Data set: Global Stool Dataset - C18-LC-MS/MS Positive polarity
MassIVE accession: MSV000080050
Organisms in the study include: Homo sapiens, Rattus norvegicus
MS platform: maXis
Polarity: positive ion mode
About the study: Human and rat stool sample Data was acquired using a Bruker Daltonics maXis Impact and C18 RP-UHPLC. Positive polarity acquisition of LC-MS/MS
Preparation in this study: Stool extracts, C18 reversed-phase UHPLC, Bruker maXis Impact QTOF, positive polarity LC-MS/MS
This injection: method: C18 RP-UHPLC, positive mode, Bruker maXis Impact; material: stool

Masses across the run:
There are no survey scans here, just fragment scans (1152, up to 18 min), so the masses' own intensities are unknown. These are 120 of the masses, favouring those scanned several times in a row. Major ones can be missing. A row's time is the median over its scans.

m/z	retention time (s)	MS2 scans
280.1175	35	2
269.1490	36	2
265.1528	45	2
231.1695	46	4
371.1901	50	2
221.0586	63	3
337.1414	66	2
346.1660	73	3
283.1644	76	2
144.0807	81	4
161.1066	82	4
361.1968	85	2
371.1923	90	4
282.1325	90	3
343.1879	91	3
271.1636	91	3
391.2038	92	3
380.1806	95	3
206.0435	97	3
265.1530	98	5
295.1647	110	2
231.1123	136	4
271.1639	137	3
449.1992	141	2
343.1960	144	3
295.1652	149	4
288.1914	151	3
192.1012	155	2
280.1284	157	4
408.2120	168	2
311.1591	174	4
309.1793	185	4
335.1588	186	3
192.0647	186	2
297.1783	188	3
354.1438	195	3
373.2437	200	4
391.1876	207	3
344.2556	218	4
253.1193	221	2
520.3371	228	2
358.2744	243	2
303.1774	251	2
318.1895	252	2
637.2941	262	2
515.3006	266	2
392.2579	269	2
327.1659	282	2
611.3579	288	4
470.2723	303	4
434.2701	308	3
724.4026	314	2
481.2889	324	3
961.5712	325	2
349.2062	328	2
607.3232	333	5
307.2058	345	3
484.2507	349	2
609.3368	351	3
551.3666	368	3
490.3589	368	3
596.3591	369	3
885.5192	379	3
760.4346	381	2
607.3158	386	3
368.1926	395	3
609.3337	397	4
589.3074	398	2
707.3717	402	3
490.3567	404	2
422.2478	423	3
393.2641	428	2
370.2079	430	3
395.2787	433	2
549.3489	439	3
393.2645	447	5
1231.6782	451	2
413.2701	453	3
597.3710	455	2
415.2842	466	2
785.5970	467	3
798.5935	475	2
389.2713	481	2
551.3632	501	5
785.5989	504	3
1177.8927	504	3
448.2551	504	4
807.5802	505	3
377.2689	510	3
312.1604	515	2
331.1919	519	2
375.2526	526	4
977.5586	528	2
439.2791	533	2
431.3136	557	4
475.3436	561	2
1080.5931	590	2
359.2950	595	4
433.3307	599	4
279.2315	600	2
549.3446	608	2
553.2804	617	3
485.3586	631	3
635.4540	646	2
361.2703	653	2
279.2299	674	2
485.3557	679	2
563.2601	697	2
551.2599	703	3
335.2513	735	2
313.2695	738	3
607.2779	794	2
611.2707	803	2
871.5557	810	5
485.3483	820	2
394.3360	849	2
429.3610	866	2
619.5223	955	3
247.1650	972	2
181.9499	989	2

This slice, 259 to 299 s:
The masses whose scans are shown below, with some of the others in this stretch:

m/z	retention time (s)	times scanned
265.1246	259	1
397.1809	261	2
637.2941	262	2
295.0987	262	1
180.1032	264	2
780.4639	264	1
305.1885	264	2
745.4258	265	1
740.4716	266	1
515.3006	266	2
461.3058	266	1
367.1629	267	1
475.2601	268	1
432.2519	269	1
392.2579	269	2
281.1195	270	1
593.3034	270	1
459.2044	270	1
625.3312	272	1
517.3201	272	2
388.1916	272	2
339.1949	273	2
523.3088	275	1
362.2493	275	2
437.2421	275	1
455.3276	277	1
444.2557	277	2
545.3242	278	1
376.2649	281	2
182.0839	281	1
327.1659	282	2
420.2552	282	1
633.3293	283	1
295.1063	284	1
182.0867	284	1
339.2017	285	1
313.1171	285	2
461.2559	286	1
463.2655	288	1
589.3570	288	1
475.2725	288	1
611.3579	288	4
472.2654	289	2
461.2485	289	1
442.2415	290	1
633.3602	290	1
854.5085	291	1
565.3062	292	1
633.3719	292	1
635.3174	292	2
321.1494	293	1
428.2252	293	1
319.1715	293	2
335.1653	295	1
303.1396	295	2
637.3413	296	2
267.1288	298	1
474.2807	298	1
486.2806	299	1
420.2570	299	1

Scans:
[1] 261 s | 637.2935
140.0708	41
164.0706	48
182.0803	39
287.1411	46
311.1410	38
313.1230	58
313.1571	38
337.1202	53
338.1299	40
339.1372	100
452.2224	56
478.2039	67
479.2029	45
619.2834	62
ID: C33H41N4O9+; most likely C33H40N4O9 as [M+H]+. No structure assigned. This scan alone may not settle the call. Confidence 0.85.
Annotated peaks: m/z 619.2834 C33H39N4O8+ loss of H2O; m/z 479.2029 C23H31N2O9+ loss of C10H10N2; m/z 478.2039 C31H28NO4+; m/z 338.1299 C22H16N3O+; m/z 287.1411 C16H19N2O3+; m/z 164.0706 C9H10NO2+; m/z 140.0708 C7H10NO2+

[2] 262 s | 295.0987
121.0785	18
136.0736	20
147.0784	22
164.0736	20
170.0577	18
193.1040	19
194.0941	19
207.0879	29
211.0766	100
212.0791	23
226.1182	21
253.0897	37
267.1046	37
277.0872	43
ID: Tentative composition C18H15O4+. This scan alone may not settle the call. Much of the strong signal is not assigned to this ion.

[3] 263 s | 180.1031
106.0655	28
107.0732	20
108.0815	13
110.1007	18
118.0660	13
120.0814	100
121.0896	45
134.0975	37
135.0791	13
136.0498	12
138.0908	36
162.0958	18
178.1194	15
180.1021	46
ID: C10H14NO2+; most likely C10H13NO2 as [M+H]+. No structure assigned. Confidence 0.81.
Annotated peaks: m/z 180.1021 precursor; m/z 138.0908 C8H12NO+ loss of C2H2O; m/z 134.0975 C9H12N+ loss of CH2O2; m/z 120.0814 C8H10N+ loss of C2H4O2; m/z 118.0660 C8H8N+ loss of C2H6O2; m/z 108.0815 C7H10N+ loss of C3H4O2; m/z 106.0655 C7H8N+ loss of C3H6O2

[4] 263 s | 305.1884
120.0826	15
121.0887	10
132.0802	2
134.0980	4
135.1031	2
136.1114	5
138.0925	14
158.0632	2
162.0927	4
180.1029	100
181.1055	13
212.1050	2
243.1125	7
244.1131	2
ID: Tentative composition C17H25N2O3+. This scan alone may not settle the call. Confidence 0.87.
Annotated peaks: m/z 243.1125 C14H15N2O2+; m/z 180.1029 C10H14NO2+ loss of C7H11NO; m/z 138.0925 C8H12NO+ loss of C9H13NO2; m/z 136.1114 C9H14N+ loss of C8H11NO3; m/z 120.0826 C8H10N+ loss of C9H15NO3

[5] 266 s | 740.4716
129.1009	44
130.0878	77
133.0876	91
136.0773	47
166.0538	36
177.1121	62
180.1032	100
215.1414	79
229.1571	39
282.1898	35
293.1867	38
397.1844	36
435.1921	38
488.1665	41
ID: Tentative composition C32H70NO17+. This scan alone may not settle the call. Confidence 0.73.
Annotated peaks: m/z 282.1898 C12H28NO6+; m/z 180.1032 C10H14NO2+; m/z 177.1121 C8H17O4+; m/z 133.0876 C6H13O3+

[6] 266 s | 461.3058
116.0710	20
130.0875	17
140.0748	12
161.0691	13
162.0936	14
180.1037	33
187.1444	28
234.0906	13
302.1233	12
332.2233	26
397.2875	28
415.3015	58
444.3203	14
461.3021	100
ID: Neutral losses: CH2O2 to 415.3015, CH2O2 + H2O to 397.2875. Low-mass fragments fit 116.0710 C5H10NO2+.

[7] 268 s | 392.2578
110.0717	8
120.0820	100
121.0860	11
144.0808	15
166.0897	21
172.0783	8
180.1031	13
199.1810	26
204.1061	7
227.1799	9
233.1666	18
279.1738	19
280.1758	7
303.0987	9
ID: C21H34N3O4+; most likely C21H33N3O4 as [M+H]+. No structure assigned. Confidence 0.78.
Annotated peaks: m/z 279.1738 C20H23O+; m/z 233.1666 C14H21N2O+ loss of C7H13NO3; m/z 227.1799 C17H23+ loss of C4H11N3O4; m/z 199.1810 C11H23N2O+ loss of C10H11NO3; m/z 180.1031 C10H14NO2+; m/z 144.0808 C10H10N+; m/z 120.0820 C8H10N+; m/z 110.0717 C5H8N3+
Chance of each structure for C21H33N3O4 [M+H]+: Phe-Leu-Leu, CC(C)CC(NC(=O)C(CC(C)C)NC(=O)C(N)Cc1ccccc1)C(=O)O 15%; Leu-Leu-Phe, CC(C)CC(N)C(=O)NC(CC(C)C)C(=O)NC(Cc1ccccc1)C(=O)O 8%; Leu-Phe-Leu, CC(C)CC(N)C(=O)NC(Cc1ccccc1)C(=O)NC(CC(C)C)C(=O)O 6%; Phe-Leu-Ile, CCC(C)C(NC(=O)C(CC(C)C)NC(=O)C(N)Cc1ccccc1)C(=O)O 4%; Phe-Ile-Ile, CCC(C)C(NC(=O)C(NC(=O)C(N)Cc1ccccc1)C(C)CC)C(=O)O 4%; not listed 63%

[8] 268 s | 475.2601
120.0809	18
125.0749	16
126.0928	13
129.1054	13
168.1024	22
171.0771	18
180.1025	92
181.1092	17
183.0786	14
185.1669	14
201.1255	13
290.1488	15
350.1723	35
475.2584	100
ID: Low-mass fragments fit 126.0928 C7H12NO+.

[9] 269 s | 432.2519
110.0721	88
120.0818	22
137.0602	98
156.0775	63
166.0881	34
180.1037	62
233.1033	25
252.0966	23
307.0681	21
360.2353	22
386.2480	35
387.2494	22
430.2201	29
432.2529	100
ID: Candidate ion formulas, none certain: C23H34N3O5+ 0.55. If right, neutral C23H33N3O5, [M+H]+. If C23H34N3O5+: assigned ions: 386.2480 C22H32N3O3+, 252.0966 C11H14N3O4+, 180.1037 C10H14NO2+, 166.0881 C9H12NO2+, 156.0775 C6H10N3O2+, 137.0602 C8H9O2+, 120.0818 C8H10N+, 110.0721 C5H8N3+.

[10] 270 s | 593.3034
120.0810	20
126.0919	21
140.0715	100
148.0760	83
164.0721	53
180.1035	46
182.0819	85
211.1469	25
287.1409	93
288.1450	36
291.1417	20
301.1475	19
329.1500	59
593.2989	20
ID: Tentative composition C32H41N4O7+. This scan alone may not settle the call. Confidence 0.69.
Annotated peaks: m/z 593.2989 precursor; m/z 329.1500 C18H21N2O4+; m/z 301.1475 C19H17N4+; m/z 287.1409 C16H19N2O3+; m/z 211.1469 C16H19+; m/z 182.0819 C9H12NO3+; m/z 180.1035 C10H14NO2+; m/z 164.0721 C9H10NO2+; m/z 148.0760 C9H10NO+; m/z 140.0715 C7H10NO2+; m/z 126.0919 C7H12NO+; m/z 120.0810 C8H10N+

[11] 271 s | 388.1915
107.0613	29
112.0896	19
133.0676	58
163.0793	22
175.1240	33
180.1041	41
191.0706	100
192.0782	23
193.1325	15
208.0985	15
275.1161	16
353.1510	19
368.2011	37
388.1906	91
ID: C20H26N3O5+; most likely C20H25N3O5 as [M+H]+. No structure assigned. This scan alone may not settle the call. Confidence 0.72.
Annotated peaks: m/z 388.1906 precursor; m/z 353.1510 C20H21N2O4+ loss of H2O + NH3; m/z 208.0985 C11H14NO3+ loss of C9H12N2O2; m/z 193.1325 C11H17N2O+ loss of C9H9NO4; m/z 192.0782 C9H10N3O2+ loss of C11H16O3; m/z 191.0706 C11H11O3+ loss of C9H15N3O2; m/z 180.1041 C10H14NO2+; m/z 175.1240 C11H15N2+; m/z 107.0613 C6H7N2+

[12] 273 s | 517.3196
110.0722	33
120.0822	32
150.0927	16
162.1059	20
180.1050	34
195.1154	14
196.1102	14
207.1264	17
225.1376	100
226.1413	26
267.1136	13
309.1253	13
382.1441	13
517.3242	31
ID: Low-mass fragments fit 150.0927 C9H12NO+, 120.0822 C8H10N+. Commonly read as 120.0822 (phenylalanine immonium), though other structures fit.

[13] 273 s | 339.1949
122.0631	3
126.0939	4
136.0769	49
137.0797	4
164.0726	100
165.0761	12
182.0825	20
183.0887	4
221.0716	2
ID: Tentative composition C17H27N2O5+. This ion alone may not settle the call. Confidence 0.68.
Annotated peaks: m/z 182.0825 C9H12NO3+ loss of C8H15NO2; m/z 164.0726 C9H10NO2+ loss of C8H17NO3; m/z 136.0769 C8H10NO+

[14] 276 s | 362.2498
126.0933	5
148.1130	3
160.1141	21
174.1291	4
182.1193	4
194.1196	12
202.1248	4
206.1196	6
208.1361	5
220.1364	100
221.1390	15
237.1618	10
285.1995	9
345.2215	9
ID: Candidate ion formulas, none certain: C17H36N3O3S+ 0.09.

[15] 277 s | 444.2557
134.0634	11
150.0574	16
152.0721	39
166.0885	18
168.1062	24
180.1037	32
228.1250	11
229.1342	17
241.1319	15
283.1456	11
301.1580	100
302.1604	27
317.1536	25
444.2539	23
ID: C24H34N3O5+; most likely C24H33N3O5 as [M+H]+. No structure assigned. This scan alone may not settle the call. Confidence 0.84.
Annotated peaks: m/z 444.2539 precursor; m/z 317.1536 C22H21O2+; m/z 283.1456 C17H19N2O2+ loss of C7H15NO3; m/z 229.1342 C14H17N2O+; m/z 228.1250 C11H18NO4+; m/z 180.1037 C10H14NO2+; m/z 152.0721 C8H10NO2+

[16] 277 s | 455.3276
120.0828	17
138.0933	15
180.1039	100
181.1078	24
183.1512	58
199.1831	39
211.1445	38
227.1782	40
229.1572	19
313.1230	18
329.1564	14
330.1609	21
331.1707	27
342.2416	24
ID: C23H43N4O5+; most likely C23H42N4O5 as [M+H]+. No structure assigned. Confidence 0.87. Likely class: Polypeptides. This scan alone may not settle the call.
Annotated peaks: m/z 227.1782 C17H23+; m/z 211.1445 C11H19N2O2+; m/z 183.1512 C10H19N2O+; m/z 180.1039 C10H14NO2+
Chance of each structure for C23H42N4O5 [M+H]+: CC(C)CC(N)C(=O)NC(CC(C)C)C(=O)N1CCCC1C(=O)NC(CC(C)C)C(=O)O 7%; CCC(C)C(N)C(=O)NC(C(=O)N1CCCC1C(=O)NC(C(=O)O)C(C)CC)C(C)CC (in silico) 5%; CCC(C)C(N)C(=O)NC(CC(C)C)C(=O)N1CCCC1C(=O)NC(C(=O)O)C(C)CC (in silico) 3%; not listed 85%

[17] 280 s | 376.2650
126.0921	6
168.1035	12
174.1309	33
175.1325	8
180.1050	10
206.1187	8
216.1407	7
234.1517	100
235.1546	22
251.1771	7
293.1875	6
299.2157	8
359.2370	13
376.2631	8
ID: Tentative composition C21H34N3O3+. This scan alone may not settle the call. Confidence 0.57.
Annotated peaks: m/z 376.2631 precursor; m/z 359.2370 C21H31N2O3+ loss of NH3; m/z 293.1875 C16H25N2O3+ loss of C5H9N; m/z 251.1771 C14H23N2O2+ loss of C7H11NO; m/z 234.1517 C14H20NO2+ loss of C7H14N2O; m/z 216.1407 C14H18NO+ loss of C7H16N2O2; m/z 206.1187 C12H16NO2+ loss of C9H18N2O; m/z 168.1035 C9H14NO2+; m/z 126.0921 C7H12NO+

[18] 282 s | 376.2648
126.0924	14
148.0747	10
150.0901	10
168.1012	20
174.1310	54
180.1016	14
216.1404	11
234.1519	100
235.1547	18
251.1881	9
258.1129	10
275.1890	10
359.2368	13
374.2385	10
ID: Tentative composition C21H34N3O3+. This scan alone may not settle the call. Much of the strong signal is not assigned to this ion.

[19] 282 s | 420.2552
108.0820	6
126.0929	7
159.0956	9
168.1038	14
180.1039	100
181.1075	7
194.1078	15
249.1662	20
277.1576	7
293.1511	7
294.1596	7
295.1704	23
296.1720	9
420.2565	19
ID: Tentative composition C22H34N3O5+. This scan alone may not settle the call. Confidence 0.70.
Annotated peaks: m/z 295.1704 C20H23O2+; m/z 293.1511 C15H21N2O4+ loss of C7H13NO; m/z 249.1662 C19H21+; m/z 180.1039 C10H14NO2+; m/z 168.1038 C9H14NO2+; m/z 126.0929 C7H12NO+; m/z 108.0820 C7H10N+

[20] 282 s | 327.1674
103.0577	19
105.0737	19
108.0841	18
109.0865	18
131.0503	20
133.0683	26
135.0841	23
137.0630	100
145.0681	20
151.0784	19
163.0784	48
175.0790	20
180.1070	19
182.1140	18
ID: Tentative composition C17H24N2NaO3+. This ion alone may not settle the call. Much of the strong signal is not assigned to this ion.

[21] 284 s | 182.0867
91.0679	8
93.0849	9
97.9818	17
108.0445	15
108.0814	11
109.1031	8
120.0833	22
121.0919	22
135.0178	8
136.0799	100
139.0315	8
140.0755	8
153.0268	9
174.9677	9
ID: Neutral losses: CH2O2 to 136.0799. Low-mass fragments fit 108.0814 C7H10N+. Candidate ion formulas, none certain: C6H16NO3S+ 0.41.

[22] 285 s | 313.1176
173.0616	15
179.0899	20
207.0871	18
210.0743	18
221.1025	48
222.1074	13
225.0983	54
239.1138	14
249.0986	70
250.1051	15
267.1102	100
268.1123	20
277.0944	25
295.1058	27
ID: Neutral losses: H2O to 295.1058, 2 H2O to 277.0944, CH2O2 to 267.1102, CH2O2 + H2O to 249.0986. Candidate ion formulas, none certain: C12H17N4O6+ 0.09.

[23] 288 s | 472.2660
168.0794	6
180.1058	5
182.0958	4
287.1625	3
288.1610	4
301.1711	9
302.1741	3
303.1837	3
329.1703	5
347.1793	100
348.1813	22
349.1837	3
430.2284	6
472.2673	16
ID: Candidate ion formulas, none certain: C26H38N3O3S+ 0.49.

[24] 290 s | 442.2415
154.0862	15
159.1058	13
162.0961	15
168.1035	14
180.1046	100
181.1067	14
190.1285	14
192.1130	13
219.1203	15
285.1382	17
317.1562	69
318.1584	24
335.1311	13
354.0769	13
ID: No annotation.

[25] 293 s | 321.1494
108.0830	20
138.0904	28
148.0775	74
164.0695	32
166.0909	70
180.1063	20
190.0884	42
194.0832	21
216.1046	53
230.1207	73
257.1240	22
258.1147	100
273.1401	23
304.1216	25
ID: Neutral losses: NH3 to 304.1216.

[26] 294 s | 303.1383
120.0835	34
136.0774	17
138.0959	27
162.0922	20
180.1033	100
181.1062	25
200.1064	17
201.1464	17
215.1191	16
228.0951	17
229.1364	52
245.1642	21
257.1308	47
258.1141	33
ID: Ion formula C16H19N2O4+; adduct and structure open. This scan alone may not settle the call.

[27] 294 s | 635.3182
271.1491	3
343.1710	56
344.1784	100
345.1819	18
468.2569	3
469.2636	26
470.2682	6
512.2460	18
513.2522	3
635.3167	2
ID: Tentative composition C34H43N4O8+. Confidence 0.53.
Annotated peaks: m/z 635.3167 precursor; m/z 512.2460 C32H34NO5+ loss of C2H9N3O3; m/z 344.1784 C22H22N3O+; m/z 343.1710 C24H23O2+

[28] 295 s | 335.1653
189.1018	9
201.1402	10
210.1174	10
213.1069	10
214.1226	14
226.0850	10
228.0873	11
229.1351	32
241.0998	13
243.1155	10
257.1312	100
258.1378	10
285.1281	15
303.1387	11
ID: C17H23N2O5+; most likely C17H22N2O5 as [M+H]+. No structure assigned. Confidence 0.89.
Annotated peaks: m/z 257.1312 C15H17N2O2+ loss of C2H6O3; m/z 243.1155 C14H15N2O2+ loss of C3H8O3; m/z 241.0998 C14H13N2O2+; m/z 229.1351 C14H17N2O+ loss of C3H6O4; m/z 228.0873 C10H14NO5+ loss of C7H9N; m/z 226.0850 C14H12NO2+; m/z 214.1226 C14H16NO+ loss of C3H7NO4; m/z 201.1402 C13H17N2+ loss of C4H6O5; m/z 189.1018 C11H13N2O+ loss of C6H10O4

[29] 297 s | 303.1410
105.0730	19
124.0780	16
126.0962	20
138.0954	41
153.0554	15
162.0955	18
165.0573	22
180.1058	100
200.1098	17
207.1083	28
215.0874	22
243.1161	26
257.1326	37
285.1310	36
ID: Neutral losses: H2O to 285.1310, CH2O2 to 257.1326.

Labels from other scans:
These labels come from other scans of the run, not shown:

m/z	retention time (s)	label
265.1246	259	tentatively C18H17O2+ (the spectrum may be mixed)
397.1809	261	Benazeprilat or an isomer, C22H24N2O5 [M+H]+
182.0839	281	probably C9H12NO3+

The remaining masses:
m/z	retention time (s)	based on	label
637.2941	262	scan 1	probably C33H40N4O9 [M+H]+
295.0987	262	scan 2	tentatively C18H15O4+ (the spectrum may be mixed)
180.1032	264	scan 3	probably C10H13NO2 [M+H]+
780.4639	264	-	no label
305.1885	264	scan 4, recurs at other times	tentatively C17H25N2O3+ (perhaps background, or a peak's tail)
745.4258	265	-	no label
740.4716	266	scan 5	tentatively C32H70NO17+
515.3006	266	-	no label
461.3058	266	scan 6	no label
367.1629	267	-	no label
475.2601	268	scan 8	no label
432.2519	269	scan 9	no label
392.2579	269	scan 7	probably C21H33N3O4 [M+H]+
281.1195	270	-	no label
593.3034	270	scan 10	tentatively C32H41N4O7+
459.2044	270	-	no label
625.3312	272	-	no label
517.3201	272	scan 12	no label
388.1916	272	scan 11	probably C20H25N3O5 [M+H]+
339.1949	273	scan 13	tentatively C17H27N2O5+
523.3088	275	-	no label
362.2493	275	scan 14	no label
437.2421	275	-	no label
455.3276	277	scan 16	probably C23H42N4O5 [M+H]+
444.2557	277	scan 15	probably C24H33N3O5 [M+H]+
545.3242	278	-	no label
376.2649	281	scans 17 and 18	tentatively C21H34N3O3+
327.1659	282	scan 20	tentatively C17H24N2NaO3+ (the spectrum may be mixed)
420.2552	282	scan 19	tentatively C22H34N3O5+
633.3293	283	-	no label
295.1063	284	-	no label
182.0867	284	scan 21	no label
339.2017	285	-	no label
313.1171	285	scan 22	no label
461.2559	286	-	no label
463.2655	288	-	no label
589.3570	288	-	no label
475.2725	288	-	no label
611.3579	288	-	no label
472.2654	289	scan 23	no label
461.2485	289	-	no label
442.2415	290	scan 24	no label
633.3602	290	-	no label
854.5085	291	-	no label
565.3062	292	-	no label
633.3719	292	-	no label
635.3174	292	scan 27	tentatively C34H43N4O8+
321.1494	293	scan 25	no label
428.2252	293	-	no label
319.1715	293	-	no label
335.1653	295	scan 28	probably C17H22N2O5 [M+H]+
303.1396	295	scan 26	probably C16H19N2O4+
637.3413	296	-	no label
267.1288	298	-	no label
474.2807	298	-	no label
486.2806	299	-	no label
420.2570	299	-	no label